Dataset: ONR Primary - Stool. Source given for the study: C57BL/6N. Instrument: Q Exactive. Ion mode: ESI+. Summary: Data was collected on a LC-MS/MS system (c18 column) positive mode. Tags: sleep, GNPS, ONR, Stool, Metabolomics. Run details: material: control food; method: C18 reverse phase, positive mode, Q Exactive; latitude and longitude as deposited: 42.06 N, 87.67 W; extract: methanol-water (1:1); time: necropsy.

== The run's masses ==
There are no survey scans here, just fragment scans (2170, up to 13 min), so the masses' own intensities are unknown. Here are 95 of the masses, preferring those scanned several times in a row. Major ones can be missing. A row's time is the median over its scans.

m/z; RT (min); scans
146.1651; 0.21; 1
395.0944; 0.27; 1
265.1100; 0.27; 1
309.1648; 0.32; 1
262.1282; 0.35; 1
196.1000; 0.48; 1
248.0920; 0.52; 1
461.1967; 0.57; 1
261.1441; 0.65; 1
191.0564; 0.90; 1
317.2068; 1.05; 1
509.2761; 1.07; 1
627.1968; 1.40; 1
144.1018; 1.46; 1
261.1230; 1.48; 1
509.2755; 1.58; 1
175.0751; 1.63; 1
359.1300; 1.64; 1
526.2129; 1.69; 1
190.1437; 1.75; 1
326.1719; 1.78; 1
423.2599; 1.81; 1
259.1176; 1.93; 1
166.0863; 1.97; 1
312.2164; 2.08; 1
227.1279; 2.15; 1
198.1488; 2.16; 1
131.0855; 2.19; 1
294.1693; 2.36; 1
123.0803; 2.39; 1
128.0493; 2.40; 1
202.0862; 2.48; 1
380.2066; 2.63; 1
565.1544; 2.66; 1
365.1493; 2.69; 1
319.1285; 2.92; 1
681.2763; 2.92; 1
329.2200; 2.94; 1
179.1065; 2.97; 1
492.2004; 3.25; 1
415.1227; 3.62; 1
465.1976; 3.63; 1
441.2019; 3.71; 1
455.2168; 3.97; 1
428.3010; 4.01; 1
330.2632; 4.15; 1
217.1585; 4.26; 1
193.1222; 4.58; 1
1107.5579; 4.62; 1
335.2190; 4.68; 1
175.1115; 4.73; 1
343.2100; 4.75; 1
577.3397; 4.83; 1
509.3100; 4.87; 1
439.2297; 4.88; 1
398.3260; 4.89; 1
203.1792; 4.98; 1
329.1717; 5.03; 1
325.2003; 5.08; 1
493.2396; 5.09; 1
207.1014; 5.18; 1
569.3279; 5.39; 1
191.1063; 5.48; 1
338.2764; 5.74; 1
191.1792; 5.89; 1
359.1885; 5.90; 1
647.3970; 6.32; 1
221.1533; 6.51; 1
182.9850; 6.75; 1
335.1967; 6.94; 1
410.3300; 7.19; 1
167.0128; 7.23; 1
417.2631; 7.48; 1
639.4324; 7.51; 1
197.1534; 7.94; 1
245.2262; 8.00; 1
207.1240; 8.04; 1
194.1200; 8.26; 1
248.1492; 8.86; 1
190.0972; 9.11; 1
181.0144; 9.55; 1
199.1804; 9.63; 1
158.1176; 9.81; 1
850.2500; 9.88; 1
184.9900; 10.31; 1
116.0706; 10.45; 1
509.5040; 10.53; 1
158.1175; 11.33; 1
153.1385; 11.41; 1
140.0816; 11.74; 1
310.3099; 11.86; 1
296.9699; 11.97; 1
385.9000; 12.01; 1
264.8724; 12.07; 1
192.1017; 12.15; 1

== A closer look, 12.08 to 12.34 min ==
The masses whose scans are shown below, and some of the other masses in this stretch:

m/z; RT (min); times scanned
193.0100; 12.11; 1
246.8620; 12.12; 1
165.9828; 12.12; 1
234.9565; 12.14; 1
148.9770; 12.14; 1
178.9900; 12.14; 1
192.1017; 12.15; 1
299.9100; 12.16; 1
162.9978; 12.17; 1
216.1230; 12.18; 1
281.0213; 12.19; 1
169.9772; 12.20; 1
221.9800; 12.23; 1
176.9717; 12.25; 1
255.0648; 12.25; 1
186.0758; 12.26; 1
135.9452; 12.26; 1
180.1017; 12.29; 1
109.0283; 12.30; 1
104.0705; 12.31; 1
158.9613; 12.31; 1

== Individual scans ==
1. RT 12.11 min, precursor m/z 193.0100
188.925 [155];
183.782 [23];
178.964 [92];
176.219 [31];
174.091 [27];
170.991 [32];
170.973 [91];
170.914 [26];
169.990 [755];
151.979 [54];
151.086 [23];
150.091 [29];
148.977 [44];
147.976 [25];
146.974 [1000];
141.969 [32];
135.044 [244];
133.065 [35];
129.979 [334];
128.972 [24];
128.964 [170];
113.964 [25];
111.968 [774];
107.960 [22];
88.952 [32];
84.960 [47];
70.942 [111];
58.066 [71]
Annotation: Reads as inorganic or metal-containing ion. Estimated probability 0.80.

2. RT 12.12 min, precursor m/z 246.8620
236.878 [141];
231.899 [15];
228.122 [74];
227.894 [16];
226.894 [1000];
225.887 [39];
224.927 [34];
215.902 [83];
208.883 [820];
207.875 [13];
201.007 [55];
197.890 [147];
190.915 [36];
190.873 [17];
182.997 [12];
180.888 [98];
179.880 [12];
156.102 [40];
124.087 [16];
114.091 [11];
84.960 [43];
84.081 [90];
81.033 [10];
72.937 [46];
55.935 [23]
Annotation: Reads as inorganic or metal-containing ion. Estimated probability 0.80.

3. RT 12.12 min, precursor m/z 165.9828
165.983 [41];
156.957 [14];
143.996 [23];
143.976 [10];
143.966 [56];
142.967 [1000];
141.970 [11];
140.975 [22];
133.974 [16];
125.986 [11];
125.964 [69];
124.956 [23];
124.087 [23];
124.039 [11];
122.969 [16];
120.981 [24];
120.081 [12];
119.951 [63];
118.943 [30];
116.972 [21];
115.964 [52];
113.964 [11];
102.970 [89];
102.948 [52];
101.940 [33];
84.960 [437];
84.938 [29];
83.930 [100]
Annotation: Reads as inorganic or metal-containing ion. Estimated probability 0.80.

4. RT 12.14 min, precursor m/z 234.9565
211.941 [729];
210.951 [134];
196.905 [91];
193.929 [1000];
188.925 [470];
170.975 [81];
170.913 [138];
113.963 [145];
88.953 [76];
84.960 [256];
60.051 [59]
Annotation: Reads as inorganic or metal-containing ion. Estimated probability 0.80.

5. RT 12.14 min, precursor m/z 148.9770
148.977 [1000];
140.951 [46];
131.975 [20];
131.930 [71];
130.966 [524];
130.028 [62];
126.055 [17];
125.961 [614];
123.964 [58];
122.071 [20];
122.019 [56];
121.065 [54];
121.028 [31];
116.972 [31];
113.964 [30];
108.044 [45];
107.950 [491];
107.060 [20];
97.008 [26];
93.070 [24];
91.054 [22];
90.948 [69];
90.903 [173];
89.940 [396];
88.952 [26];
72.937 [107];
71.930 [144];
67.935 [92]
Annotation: Reads as inorganic or metal-containing ion. Estimated probability 0.80.

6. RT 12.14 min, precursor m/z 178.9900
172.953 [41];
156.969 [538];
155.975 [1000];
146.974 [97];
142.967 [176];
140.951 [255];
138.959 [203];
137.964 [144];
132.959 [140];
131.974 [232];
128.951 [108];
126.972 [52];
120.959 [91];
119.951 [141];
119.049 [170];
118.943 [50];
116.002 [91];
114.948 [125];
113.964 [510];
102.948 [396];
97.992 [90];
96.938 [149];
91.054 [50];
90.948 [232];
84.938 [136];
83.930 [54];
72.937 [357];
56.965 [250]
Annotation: Reads as inorganic or metal-containing ion. Estimated probability 0.80.

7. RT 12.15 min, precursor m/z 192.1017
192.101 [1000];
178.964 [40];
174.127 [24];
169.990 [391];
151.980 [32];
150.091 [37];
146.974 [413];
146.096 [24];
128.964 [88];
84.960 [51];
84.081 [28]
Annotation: Small ions: 150.091 C9H12NO+, 146.096 C10H12N+, 84.081 C5H10N+. No formula scored well. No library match.

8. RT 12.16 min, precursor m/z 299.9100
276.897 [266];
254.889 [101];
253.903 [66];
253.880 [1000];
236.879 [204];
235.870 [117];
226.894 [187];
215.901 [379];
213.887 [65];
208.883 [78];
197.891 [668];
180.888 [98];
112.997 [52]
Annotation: Reads as inorganic or metal-containing ion. Estimated probability 0.80.

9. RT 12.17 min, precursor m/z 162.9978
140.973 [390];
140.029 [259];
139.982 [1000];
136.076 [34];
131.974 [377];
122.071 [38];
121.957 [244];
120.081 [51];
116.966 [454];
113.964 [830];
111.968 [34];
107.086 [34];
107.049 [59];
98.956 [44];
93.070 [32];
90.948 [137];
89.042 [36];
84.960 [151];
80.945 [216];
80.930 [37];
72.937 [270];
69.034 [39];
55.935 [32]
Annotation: Reads as inorganic or metal-containing ion. Estimated probability 0.80.

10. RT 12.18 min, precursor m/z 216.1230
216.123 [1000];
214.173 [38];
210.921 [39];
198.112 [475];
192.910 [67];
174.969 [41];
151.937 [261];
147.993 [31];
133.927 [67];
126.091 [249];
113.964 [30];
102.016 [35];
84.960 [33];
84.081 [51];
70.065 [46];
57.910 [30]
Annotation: Mass differences fit H2O to 198.112, C5H8O4 to 84.081. Assigned ions: 198.112 C10H16NO3+, 126.091 C7H12NO+. Ion formula probably C10H18NO4+. Estimated probability 0.77.

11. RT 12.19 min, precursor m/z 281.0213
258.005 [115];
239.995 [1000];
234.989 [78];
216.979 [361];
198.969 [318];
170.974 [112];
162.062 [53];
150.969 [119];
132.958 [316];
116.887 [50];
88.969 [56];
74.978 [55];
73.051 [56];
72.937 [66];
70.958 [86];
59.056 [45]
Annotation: Reads as inorganic or metal-containing ion. Estimated probability 0.80.

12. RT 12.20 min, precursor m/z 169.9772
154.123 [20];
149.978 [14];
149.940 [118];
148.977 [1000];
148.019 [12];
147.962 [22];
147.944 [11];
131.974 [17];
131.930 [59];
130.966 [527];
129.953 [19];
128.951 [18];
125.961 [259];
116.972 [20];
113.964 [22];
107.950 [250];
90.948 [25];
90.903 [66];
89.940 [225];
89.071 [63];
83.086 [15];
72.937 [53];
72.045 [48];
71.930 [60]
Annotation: Reads as inorganic or metal-containing ion. Estimated probability 0.80.

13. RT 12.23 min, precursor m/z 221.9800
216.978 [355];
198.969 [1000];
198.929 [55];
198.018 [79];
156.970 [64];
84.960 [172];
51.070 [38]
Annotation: Reads as inorganic or metal-containing ion. Estimated probability 0.65.

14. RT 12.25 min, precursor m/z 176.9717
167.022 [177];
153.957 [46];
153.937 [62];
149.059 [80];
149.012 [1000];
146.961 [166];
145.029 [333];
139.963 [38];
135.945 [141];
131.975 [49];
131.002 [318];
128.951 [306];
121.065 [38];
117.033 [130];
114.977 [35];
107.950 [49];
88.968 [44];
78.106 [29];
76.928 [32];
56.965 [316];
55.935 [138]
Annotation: Reads as iron adduct ion (FeC4H6N2ONa+). Estimated probability 0.81.

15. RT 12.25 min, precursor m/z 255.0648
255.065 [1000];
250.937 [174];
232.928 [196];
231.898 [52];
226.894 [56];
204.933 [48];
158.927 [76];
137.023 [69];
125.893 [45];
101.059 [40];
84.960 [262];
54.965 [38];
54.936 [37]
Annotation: Reads as inorganic or metal-containing ion. A better scan would help confirm this. Estimated probability 0.78.

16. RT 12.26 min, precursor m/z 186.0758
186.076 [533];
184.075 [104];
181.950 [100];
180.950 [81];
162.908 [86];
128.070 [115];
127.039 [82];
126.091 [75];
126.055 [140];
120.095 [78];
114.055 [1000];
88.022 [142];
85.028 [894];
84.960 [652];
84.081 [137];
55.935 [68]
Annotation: Mass differences fit C2H4O2 to 126.055. Assigned ions: 126.055 C6H8NO2+, 114.055 C5H8NO2+, 85.028 C4H5O2+, 84.081 C5H10N+. Ion formula probably C8H12NO4+. Estimated probability 0.60.

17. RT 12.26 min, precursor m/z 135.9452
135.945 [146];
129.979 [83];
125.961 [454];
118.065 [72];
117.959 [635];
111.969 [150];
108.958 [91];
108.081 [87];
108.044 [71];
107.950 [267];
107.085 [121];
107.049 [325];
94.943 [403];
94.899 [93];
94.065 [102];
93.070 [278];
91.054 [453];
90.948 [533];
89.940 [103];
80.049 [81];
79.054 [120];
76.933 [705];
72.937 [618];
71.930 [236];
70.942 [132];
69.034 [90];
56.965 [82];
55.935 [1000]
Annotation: Reads as inorganic or metal-containing ion. Estimated probability 0.80.

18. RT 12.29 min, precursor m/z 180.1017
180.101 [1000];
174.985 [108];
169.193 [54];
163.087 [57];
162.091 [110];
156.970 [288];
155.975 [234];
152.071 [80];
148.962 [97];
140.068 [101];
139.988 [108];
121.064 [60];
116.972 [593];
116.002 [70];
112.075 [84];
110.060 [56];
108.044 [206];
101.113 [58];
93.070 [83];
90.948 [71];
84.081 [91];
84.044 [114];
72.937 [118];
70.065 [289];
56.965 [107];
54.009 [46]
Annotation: Mass differences fit H2O to 162.091, C2H4 to 152.071. Ion formula probably C10H14NO2+. A better scan would help confirm this.

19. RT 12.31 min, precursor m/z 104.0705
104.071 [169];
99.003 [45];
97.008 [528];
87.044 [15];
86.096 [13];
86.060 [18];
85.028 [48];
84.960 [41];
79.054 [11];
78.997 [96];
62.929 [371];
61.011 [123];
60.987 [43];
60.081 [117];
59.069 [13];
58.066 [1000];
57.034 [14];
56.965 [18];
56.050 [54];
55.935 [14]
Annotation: Fragments: 60.081 C3H10N+, 58.066 C3H8N+. C4H10NO2+; most likely C4H9NO2 as [M+H]+. No structure assigned. Estimated probability 0.91.
Structure candidates for C4H9NO2 [M+H]+, most likely first: 2-aminobutyric acid, CCC(N)C(=O)O, p=21%; not listed, p=79%

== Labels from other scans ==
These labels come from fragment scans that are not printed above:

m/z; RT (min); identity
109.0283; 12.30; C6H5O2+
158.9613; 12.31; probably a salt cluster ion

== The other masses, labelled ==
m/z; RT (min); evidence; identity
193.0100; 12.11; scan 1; probably an inorganic or metal-containing ion
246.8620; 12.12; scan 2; probably an inorganic or metal-containing ion
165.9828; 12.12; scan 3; probably an inorganic or metal-containing ion
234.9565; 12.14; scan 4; probably an inorganic or metal-containing ion
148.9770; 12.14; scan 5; probably an inorganic or metal-containing ion
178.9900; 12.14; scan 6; probably an inorganic or metal-containing ion
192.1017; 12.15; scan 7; unassigned
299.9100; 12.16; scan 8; probably an inorganic or metal-containing ion
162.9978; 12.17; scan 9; probably an inorganic or metal-containing ion
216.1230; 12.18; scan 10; tentatively C10H18NO4+
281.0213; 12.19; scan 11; probably an inorganic or metal-containing ion
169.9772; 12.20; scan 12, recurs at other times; probably an inorganic or metal-containing ion (perhaps background, or a peak's tail)
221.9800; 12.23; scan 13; probably an inorganic or metal-containing ion
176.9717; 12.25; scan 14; probably an iron adduct ion
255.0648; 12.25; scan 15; probably an inorganic or metal-containing ion
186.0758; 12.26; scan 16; tentatively C8H12NO4+
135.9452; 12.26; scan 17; probably an inorganic or metal-containing ion
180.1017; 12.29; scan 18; tentatively C10H14NO2+
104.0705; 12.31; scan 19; probably C4H9NO2 [M+H]+